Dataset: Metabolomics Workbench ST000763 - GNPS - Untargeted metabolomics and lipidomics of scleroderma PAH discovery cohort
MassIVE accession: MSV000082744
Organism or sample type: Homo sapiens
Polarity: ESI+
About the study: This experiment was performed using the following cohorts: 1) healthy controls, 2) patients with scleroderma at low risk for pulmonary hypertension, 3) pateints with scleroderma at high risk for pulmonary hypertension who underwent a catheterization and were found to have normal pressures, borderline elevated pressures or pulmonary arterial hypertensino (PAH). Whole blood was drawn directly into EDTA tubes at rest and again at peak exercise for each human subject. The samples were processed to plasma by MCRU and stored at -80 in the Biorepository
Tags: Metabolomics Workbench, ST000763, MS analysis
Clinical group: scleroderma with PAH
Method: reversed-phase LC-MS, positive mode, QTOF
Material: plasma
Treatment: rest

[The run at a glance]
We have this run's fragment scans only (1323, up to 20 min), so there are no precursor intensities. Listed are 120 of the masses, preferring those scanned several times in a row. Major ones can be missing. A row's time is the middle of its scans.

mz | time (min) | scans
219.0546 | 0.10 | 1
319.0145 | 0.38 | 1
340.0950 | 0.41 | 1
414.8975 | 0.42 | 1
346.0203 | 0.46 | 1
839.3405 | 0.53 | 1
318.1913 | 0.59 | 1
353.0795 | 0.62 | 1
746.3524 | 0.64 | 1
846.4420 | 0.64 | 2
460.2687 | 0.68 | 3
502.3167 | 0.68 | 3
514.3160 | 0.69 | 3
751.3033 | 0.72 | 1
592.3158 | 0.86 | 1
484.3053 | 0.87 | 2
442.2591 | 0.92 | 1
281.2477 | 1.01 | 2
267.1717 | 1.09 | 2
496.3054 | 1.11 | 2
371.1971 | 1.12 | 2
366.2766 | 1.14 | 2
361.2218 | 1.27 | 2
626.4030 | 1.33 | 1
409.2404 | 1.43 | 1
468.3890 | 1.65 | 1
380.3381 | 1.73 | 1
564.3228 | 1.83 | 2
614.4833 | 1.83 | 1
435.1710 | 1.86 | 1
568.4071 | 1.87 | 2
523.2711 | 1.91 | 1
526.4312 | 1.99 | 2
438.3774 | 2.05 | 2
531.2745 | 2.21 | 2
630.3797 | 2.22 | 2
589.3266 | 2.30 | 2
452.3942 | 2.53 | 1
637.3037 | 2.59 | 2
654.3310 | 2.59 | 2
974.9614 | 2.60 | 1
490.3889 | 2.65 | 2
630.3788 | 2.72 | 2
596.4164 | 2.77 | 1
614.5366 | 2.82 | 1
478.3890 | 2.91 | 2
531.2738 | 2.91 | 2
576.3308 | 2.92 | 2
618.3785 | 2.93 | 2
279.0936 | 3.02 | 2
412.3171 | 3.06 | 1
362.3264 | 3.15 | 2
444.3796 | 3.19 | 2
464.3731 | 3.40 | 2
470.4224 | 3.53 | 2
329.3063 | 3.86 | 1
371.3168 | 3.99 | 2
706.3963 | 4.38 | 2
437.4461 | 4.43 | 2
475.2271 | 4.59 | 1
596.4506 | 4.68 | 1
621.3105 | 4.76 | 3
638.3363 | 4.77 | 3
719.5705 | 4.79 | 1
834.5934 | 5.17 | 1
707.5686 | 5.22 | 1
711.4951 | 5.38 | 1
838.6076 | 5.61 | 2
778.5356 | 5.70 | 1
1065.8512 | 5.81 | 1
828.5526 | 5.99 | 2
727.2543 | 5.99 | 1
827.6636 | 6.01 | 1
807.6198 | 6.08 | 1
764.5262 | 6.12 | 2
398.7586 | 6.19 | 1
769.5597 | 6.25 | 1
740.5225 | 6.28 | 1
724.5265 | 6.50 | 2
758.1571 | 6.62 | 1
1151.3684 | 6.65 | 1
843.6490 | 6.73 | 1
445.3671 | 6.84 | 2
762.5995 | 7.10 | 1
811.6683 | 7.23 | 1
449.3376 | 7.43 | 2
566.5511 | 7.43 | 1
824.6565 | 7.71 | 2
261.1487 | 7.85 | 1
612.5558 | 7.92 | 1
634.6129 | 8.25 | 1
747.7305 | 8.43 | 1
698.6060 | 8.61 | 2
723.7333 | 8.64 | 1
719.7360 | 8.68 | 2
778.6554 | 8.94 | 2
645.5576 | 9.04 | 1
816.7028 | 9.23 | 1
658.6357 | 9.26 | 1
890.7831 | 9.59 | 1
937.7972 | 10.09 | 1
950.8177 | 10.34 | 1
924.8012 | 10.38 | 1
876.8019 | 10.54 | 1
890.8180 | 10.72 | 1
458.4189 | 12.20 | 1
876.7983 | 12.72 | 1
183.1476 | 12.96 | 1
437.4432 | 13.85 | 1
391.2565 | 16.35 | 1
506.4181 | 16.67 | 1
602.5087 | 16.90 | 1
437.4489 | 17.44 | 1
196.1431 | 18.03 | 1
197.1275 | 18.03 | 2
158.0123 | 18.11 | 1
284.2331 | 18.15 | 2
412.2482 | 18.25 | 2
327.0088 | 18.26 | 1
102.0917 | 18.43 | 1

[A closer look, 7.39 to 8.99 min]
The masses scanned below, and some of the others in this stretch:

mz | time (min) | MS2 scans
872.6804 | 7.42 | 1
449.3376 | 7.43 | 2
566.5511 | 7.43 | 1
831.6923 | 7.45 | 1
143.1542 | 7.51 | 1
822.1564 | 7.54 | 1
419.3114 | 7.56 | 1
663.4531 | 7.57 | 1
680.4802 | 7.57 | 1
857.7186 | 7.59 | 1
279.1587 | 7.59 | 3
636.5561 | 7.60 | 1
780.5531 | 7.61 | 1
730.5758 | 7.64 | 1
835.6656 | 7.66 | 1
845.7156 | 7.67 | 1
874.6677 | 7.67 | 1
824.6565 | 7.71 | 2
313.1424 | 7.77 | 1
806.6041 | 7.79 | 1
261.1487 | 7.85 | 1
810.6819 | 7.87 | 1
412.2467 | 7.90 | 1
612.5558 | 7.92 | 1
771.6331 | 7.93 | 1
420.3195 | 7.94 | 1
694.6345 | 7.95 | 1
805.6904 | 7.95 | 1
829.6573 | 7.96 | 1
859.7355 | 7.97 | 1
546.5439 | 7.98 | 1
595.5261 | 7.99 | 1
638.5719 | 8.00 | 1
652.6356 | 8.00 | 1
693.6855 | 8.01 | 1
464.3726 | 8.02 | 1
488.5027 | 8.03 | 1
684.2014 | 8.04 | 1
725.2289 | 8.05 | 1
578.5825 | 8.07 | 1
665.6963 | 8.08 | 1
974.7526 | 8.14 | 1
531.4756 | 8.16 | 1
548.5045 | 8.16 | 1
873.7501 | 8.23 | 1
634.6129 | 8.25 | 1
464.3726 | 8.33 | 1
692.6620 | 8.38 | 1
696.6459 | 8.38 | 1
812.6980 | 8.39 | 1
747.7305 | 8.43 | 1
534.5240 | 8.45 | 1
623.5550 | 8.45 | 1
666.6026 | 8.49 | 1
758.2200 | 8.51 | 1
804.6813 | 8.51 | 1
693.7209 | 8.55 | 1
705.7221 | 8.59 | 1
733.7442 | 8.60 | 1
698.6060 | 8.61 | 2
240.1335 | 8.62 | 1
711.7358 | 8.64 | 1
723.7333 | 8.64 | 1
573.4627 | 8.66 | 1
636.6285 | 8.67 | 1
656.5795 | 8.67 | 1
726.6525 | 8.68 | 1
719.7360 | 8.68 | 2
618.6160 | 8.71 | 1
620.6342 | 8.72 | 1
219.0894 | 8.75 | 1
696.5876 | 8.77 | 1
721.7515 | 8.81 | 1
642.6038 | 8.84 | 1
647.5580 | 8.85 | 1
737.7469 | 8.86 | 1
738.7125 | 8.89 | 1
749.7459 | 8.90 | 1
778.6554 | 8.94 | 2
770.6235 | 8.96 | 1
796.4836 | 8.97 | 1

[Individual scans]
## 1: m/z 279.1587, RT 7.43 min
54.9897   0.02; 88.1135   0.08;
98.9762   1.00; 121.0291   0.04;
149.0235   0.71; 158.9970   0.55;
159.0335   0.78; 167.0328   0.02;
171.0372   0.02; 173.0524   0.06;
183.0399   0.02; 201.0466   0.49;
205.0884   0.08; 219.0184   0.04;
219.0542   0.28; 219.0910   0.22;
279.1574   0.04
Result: Probably not a sample metabolite as such: calcium adduct ion, CaC10H27N2O4+.

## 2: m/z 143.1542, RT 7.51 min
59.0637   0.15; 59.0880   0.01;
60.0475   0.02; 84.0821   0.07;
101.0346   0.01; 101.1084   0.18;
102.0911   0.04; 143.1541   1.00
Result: C8H19N2+; most likely C8H18N2 as [M+H]+. No structure assigned.

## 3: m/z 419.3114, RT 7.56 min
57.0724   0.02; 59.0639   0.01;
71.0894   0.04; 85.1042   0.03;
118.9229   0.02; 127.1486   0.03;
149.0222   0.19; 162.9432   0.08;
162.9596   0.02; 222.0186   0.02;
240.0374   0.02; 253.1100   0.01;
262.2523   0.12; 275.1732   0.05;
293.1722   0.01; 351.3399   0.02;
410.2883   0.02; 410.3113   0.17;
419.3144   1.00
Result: Tentative composition C24H44NaO4+. This scan alone may not settle the call.

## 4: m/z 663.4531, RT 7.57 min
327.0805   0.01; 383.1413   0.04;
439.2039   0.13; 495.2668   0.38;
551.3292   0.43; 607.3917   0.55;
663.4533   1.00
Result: [M+H]+, C42H63O4P, c1cc(OP(=O)(Oc2ccc(C(C)(C)C)cc2C(C)(C)C)Oc2ccc(C(C)(C)C)cc2C(C)(C)C)c(C(C)(C)C)cc1C(C)(C)C, Tris(2,4-di-tert-butylphenyl)phosphate [level 2].
Assigned peaks: 663.4533: precursor; 607.3917: C38H56O4P+ (loss of C4H8); 551.3292: C34H48O4P+; 495.2668: C30H40O4P+; 439.2039: C26H32O4P+; 383.1413: C22H24O4P+

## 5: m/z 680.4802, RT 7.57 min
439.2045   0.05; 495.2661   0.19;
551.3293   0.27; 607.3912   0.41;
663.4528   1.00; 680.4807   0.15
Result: Comes out with scan 4, and together they fit one molecule, C42H63O4P, as [M+H]+ there and [M+NH4]+ here. Likely Tris(2,4-di-tert-butylphenyl)phosphate, CC(C)(C)c1ccc(OP(=O)(Oc2ccc(C(C)(C)C)cc2C(C)(C)C)Oc2ccc(C(C)(C)C)cc2C(C)(C)C)c(C(C)(C)C)c1 (C42H63O4P, [M+NH4]+). Class: Organic phosphoric acids and derivatives.
Structure candidates for C42H63O4P [M+NH4]+, most likely first: Tris(2,4-di-tert-butylphenyl)phosphate, CC(C)(C)c1ccc(OP(=O)(Oc2ccc(C(C)(C)C)cc2C(C)(C)C)Oc2ccc(C(C)(C)C)cc2C(C)(C)C)c(C(C)(C)C)c1, p=0.73; tris(3,5-ditert-butylphenyl) phosphate, CC(C)(C)c1cc(OP(=O)(Oc2cc(C(C)(C)C)cc(C(C)(C)C)c2)Oc2cc(C(C)(C)C)cc(C(C)(C)C)c2)cc(C(C)(C)C)c1, p=0.04; not listed, p=0.23
Assigned peaks: 680.4807: precursor; 663.4528: C42H64O4P+ (loss of NH3); 607.3912: C38H56O4P+ (loss of C4H11N); 551.3293: C34H48O4P+; 495.2661: C30H40O4P+; 439.2045: C26H32O4P+

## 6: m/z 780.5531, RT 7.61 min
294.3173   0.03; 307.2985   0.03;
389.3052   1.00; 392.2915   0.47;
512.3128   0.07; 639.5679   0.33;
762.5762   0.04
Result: C44H79NO8P+; most likely C44H78NO8P as [M+H]+. No structure assigned.
Assigned peaks: 512.3128: C27H47NO6P+; 392.2915: C20H43NO4P+; 389.3052: C25H41O3+

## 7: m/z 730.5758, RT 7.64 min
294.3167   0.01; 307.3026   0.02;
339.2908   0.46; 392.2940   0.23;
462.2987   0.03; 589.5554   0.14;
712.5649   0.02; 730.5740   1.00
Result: Tentatively the lipid PE O-36:2 (C41H80NO7P, [M+H]+).
Assigned peaks: 730.5740: precursor; 589.5554: C39H73O3+; 462.2987: C23H45NO6P+; 339.2908: C21H39O3+

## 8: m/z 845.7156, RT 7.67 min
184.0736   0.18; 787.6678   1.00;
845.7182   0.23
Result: Tentative composition C48H97N2O9+. This ion alone may not settle the call.
Assigned peaks: 845.7182: precursor; 787.6678: C46H91O9+ (loss of C2H6N2)

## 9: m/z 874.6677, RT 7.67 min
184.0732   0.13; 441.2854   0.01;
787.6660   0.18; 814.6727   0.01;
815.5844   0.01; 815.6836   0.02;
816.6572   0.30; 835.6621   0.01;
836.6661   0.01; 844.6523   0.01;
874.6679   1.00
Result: Tentative composition C52H93NO7P+.
Assigned peaks: 874.6679: precursor; 184.0732: C5H15NO4P+

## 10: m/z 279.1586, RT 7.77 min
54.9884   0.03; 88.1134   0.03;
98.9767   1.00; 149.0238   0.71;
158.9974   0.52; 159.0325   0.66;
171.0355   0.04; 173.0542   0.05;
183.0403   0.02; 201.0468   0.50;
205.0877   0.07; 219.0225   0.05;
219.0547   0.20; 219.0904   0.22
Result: Probably not a sample metabolite as such: calcium adduct ion, CaC10H27N2O4+.

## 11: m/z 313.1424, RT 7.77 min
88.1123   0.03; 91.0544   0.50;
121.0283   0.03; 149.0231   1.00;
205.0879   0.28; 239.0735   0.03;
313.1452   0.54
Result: Likely Benzyl butyl phthalate, CCCCOC(=O)c1ccccc1C(=O)OCc1ccccc1 or a close isomer (C19H20O4, [M+H]+).
Structure candidates for C19H20O4 [M+H]+, most likely first: Benzyl butyl phthalate, CCCCOC(=O)c1ccccc1C(=O)OCc1ccccc1, p=0.45; not listed, p=0.55
Assigned peaks: 313.1452: precursor; 149.0231: C8H5O3+; 91.0544: C7H7+

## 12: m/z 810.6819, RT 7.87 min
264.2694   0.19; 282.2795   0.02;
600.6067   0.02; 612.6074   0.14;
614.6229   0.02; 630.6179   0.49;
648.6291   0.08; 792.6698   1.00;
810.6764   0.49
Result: Tentatively the lipid HexCer 42:2;O2 (C48H91NO8, [M+H]+).
Assigned peaks: 810.6764: precursor; 792.6698: C48H90NO7+ (loss of H2O); 648.6291: C42H82NO3+; 630.6179: C42H80NO2+; 612.6074: C42H78NO+; 264.2694: C18H34N+

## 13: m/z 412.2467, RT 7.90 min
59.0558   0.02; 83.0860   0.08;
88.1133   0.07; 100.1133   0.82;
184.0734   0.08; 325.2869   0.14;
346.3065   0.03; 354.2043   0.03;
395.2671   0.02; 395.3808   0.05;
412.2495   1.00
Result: By mass alone: 100.1133 C6H14N+, 88.1133 C5H14N+, 83.0860 C6H11+. Ranked ion formulas (unconfirmed): C18H39NO7P+, score 0.45; C25H34NO4+, score 0.18. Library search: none.

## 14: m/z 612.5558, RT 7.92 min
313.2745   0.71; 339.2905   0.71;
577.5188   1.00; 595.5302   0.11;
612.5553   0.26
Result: Fragments are those of a diacylglycerol. Mass fits DG 16:0_18:1, C37H70O5, as [M+NH4]+.
Assigned peaks: 612.5553: precursor; 595.5302: C37H71O5+ (loss of NH3); 577.5188: C37H69O4+ (loss of H2O + NH3); 339.2905: C21H39O3+; 313.2745: C19H37O3+

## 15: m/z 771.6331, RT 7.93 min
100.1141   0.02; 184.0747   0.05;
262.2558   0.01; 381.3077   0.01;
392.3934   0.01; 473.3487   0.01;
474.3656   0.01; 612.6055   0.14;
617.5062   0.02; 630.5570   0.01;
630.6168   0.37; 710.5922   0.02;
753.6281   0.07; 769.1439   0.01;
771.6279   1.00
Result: Losses from the precursor: H2O to 753.6281, C2H8NO4P to 630.6168. No confident formula. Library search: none.

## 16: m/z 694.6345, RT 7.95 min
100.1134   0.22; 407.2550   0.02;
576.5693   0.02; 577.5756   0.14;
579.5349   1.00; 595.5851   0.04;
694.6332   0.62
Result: Tentative composition C43H84NO5+.
Assigned peaks: 694.6332: precursor; 595.5851: C42H75O+; 579.5349: C37H71O4+; 577.5756: C42H73+; 100.1134: C6H14N+

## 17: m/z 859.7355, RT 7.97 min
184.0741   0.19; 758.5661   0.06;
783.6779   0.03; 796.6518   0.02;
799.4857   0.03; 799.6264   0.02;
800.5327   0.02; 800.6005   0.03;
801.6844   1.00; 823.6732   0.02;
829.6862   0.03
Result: Tentative composition C48H100N4O6P+. This ion alone may not settle the call.
Assigned peaks: 801.6844: C46H94N2O6P+ (loss of C2H6N2); 184.0741: C5H15NO4P+

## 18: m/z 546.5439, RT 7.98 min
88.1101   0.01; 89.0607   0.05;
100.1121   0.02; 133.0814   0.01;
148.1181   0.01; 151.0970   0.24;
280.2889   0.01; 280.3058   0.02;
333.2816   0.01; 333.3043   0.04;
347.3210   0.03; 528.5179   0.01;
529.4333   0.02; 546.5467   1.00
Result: By mass alone: 100.1121 C6H14N+, 89.0607 C4H9O2+. Often a marker: 89.0607 (polyethylene glycol unit); isomers are possible. No confident formula. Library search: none.

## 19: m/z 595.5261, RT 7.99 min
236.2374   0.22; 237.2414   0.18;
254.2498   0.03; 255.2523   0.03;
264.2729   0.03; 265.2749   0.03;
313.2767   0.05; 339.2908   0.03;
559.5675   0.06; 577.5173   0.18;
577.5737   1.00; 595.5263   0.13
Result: Elutes with scan 14, and the two masses fit one molecule, C37H70O5, as [M+NH4]+ there and [M+H]+ here. That would make the ion C37H71O5+.

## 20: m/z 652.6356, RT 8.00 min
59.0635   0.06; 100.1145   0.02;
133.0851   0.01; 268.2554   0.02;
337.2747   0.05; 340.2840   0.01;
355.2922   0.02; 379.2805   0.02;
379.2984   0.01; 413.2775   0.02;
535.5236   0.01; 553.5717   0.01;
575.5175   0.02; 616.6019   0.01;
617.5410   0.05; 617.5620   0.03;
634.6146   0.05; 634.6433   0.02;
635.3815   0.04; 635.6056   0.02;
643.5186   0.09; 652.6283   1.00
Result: No confident formula. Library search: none.

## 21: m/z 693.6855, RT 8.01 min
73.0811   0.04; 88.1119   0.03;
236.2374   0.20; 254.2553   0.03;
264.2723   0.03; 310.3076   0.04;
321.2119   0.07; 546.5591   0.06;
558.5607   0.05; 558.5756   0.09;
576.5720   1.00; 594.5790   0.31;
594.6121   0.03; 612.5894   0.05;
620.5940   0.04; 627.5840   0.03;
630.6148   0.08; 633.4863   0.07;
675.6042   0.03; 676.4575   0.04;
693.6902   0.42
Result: Ranked ion formulas (unconfirmed): C44H89N2O3+, score 0.28. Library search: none.

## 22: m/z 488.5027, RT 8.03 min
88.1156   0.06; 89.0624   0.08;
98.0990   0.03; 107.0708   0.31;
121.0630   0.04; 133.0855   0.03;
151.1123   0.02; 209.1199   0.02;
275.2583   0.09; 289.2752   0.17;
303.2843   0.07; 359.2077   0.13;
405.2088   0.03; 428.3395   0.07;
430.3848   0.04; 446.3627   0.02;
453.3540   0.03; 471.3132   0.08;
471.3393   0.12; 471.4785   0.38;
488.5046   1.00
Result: Tentative composition C30H66NO3+. This scan alone may not settle the call.
Structure candidates for C30H62O3 [M+NH4]+, most likely first: 1-[2-(2-tridecoxyethoxy)ethoxy]tridecane, CCCCCCCCCCCCCOCCOCCOCCCCCCCCCCCCC, p=0.15; CCCCCCCCCCCCCCCCCCCCCCCCCCOCCOCCO (in silico), p=0.07; not listed, p=0.78
Assigned peaks: 488.5046: precursor; 471.4785: C30H63O3+ (loss of NH3); 289.2752: C17H37O3+; 275.2583: C16H35O3+; 107.0708: C4H11O3+

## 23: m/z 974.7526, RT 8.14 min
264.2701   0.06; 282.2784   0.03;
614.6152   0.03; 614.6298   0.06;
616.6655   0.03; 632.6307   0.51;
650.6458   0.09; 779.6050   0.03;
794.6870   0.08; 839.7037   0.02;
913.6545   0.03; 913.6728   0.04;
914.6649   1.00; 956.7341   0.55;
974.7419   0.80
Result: Ion formula C54H104NO13+; adduct and structure open. This scan alone may not settle the call.

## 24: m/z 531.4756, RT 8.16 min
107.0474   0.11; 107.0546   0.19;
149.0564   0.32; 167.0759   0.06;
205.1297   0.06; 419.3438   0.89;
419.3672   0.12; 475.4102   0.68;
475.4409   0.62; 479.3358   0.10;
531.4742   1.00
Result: Tentative composition C35H63O3+. This scan alone may not settle the call.

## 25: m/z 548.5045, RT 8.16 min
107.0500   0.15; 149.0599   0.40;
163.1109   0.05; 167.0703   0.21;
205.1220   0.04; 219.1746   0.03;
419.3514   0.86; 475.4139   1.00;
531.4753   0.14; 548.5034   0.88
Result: Likely Irganox 1076, CCCCCCCCCCCCCCCCCCOC(=O)CCc1cc(C(C)(C)C)c(O)c(C(C)(C)C)c1 or a close isomer (C35H62O3, [M+NH4]+).
Structure candidates for C35H62O3 [M+NH4]+, most likely first: Irganox 1076, CCCCCCCCCCCCCCCCCCOC(=O)CCc1cc(C(C)(C)C)c(O)c(C(C)(C)C)c1, p=0.39; octadecyl 3-(2,3-ditert-butyl-4-hydroxyphenyl)propanoate, CCCCCCCCCCCCCCCCCCOC(=O)CCc1ccc(O)c(C(C)(C)C)c1C(C)(C)C, p=0.03; not listed, p=0.58
Assigned peaks: 548.5034: precursor; 531.4753: C35H63O3+ (loss of NH3); 475.4139: C31H55O3+ (loss of C4H11N); 419.3514: C27H47O3+; 167.0703: C9H11O3+; 149.0599: C9H9O2+; 107.0500: C7H7O+

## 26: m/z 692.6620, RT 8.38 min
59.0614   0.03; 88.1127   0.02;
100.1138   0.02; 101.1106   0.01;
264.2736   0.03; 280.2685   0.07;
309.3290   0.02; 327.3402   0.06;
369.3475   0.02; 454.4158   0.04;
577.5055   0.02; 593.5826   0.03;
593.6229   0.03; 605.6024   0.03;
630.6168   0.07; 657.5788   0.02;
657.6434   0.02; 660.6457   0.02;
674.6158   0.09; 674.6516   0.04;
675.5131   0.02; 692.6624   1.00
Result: Losses from the precursor: H2O to 674.6516. By mass alone: 88.1127 C5H14N+, 59.0614 C2H7N2+. No confident formula. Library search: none.

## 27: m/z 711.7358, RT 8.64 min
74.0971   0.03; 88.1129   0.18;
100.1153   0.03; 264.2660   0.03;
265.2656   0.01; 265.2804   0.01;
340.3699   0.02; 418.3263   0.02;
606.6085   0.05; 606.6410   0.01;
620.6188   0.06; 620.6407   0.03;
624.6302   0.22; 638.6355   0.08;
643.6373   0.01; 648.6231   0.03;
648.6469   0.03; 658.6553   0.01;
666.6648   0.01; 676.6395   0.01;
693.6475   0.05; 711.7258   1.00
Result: By mass alone: 88.1129 C5H14N+, 74.0971 C4H12N+. No confident formula. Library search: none.

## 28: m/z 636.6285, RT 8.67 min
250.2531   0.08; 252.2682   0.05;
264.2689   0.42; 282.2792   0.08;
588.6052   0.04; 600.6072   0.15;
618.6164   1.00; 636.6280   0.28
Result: Lipid: Cer 18:1;O2/23:0 (C41H81NO3, [M+H]+). Double-bond positions are not determined.
Assigned peaks: 636.6280: precursor; 618.6164: C41H80NO2+ (loss of H2O); 600.6072: C41H78NO+ (loss of 2 H2O); 282.2792: C18H36NO+; 264.2689: C18H34N+; 252.2682: C17H34N+; 250.2531: C17H32N+

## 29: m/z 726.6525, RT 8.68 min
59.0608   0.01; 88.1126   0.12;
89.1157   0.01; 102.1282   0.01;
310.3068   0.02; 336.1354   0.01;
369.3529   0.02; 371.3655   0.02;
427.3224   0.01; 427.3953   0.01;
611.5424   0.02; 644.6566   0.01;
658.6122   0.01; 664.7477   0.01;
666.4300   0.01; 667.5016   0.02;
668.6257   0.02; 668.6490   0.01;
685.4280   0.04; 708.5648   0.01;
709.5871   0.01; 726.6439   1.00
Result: By mass alone: 102.1282 C6H16N+, 88.1126 C5H14N+, 59.0608 C2H7N2+. No confident formula. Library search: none.

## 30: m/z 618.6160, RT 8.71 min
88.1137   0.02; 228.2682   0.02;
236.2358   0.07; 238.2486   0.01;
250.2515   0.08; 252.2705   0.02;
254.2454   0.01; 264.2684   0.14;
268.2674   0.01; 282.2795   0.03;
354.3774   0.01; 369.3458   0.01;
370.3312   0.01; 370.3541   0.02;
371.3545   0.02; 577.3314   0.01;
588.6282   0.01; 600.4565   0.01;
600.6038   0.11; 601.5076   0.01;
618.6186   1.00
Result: Appears at about the same time as scan 28, and the two masses fit one molecule, C41H81NO3, as [M+H]+ there and [M+H-H2O]+ here. That would make the ion C41H80NO2+.

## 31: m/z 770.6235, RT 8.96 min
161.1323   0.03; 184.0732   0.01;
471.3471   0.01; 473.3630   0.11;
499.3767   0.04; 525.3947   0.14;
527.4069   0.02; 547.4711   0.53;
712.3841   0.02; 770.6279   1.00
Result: Tentative composition C48H84NO6+.
Assigned peaks: 770.6279: precursor; 547.4711: C35H63O4+; 525.3947: C34H53O4+; 499.3767: C32H51O4+; 473.3630: C30H49O4+; 161.1323: C12H17+

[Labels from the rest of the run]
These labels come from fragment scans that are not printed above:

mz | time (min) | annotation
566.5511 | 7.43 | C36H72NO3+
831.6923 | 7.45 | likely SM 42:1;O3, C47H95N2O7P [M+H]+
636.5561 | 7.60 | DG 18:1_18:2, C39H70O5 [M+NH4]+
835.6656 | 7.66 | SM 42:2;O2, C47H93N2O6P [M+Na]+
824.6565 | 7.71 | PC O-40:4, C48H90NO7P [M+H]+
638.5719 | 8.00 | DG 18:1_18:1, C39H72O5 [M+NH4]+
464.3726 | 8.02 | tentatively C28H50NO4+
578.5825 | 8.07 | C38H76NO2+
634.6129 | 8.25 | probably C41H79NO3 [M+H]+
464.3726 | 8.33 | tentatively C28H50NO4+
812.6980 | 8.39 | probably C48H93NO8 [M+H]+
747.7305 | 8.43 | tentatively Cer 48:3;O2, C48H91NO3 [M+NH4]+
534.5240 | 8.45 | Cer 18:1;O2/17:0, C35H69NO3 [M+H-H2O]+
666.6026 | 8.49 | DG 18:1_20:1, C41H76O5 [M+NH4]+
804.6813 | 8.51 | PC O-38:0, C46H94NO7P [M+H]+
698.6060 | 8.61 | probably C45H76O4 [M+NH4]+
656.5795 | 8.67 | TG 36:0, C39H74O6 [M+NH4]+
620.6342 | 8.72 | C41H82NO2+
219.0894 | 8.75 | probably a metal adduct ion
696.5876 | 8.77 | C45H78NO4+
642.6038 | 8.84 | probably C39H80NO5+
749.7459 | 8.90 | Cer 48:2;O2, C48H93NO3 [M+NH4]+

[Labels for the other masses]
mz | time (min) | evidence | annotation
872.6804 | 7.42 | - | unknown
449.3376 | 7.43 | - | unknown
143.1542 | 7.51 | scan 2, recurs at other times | probably C8H18N2 [M+H]+ (perhaps background, or a peak's tail)
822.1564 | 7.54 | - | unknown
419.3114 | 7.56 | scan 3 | tentatively C24H44NaO4+
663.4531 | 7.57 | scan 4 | putatively Tris(2,4-di-tert-butylphenyl)phosphate, C42H63O4P [M+H]+, usually a lab contaminant
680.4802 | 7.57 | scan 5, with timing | probably [M+NH4]+ of the molecule that gives 663.4531 (putatively Tris(2,4-di-tert-butylphenyl)phosphate), usually a lab contaminant
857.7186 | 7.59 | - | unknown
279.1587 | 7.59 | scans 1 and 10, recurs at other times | probably a calcium adduct ion (perhaps background, or a peak's tail)
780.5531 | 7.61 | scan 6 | probably C44H78NO8P [M+H]+
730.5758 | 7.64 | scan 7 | tentatively PE O-36:2, C41H80NO7P [M+H]+
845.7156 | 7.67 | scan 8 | tentatively C48H97N2O9+
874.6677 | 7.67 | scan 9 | tentatively C52H93NO7P+
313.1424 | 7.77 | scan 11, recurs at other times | likely Benzyl butyl phthalate or an isomer, C19H20O4 [M+H]+, usually a lab contaminant (perhaps background, or a peak's tail)
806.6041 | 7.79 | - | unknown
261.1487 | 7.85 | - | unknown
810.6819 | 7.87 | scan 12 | tentatively HexCer 42:2;O2, C48H91NO8 [M+H]+
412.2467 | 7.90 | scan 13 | unknown
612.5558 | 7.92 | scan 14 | DG 16:0_18:1, C37H70O5 [M+NH4]+
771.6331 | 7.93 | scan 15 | unknown
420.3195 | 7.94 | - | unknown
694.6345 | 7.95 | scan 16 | tentatively C43H84NO5+
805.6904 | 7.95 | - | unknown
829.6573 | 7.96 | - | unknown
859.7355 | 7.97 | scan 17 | tentatively C48H100N4O6P+
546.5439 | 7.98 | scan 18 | unknown
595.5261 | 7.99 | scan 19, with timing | probably [M+H]+ of the molecule that gives 612.5558 (DG 16:0_18:1)
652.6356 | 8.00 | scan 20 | unknown
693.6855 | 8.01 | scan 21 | unknown
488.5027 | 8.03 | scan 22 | tentatively C30H66NO3+
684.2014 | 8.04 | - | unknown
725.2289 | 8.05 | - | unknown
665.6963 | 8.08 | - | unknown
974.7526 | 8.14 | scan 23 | probably C54H104NO13+
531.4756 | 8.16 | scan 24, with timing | probably [M+H]+ of the molecule that gives 548.5045 (likely Irganox 1076 or an isomer), usually a lab contaminant
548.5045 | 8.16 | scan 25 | likely Irganox 1076 or an isomer, C35H62O3 [M+NH4]+, usually a lab contaminant
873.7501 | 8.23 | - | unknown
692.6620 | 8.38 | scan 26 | unknown
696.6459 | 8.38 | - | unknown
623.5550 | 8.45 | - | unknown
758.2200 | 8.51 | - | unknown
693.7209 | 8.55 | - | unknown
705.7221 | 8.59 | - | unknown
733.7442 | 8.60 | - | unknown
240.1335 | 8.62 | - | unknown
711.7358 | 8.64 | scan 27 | unknown
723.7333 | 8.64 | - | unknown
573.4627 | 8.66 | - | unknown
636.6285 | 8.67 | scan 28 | Cer 18:1;O2/23:0, C41H81NO3 [M+H]+
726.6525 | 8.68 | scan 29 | unknown
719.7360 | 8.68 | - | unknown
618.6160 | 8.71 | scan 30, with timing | probably [M+H-H2O]+ of the molecule that gives 636.6285 (Cer 18:1;O2/23:0)
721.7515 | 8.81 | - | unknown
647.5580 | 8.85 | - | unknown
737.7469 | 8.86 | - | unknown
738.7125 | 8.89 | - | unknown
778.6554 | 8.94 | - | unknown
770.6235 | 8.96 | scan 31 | tentatively C48H84NO6+
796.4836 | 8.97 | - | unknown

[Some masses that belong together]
- At 7.57 min, 2 masses probably come from one molecule, putatively Tris(2,4-di-tert-butylphenyl)phosphate (C42H63O4P), usually a lab contaminant: 663.4531 [M+H]+ and 680.4802 [M+NH4]+.
- At 7.92 min, 2 masses probably come from one molecule, DG 16:0_18:1 (C37H70O5): 612.5558 [M+NH4]+ and 595.5261 [M+H]+.
- At 8.16 min, 2 masses probably come from one molecule, likely Irganox 1076 or an isomer (C35H62O3), usually a lab contaminant: 548.5045 [M+NH4]+ and 531.4756 [M+H]+.
- At 8.67 min, 2 masses probably come from one molecule, Cer 18:1;O2/23:0 (C41H81NO3): 636.6285 [M+H]+ and 618.6160 [M+H-H2O]+.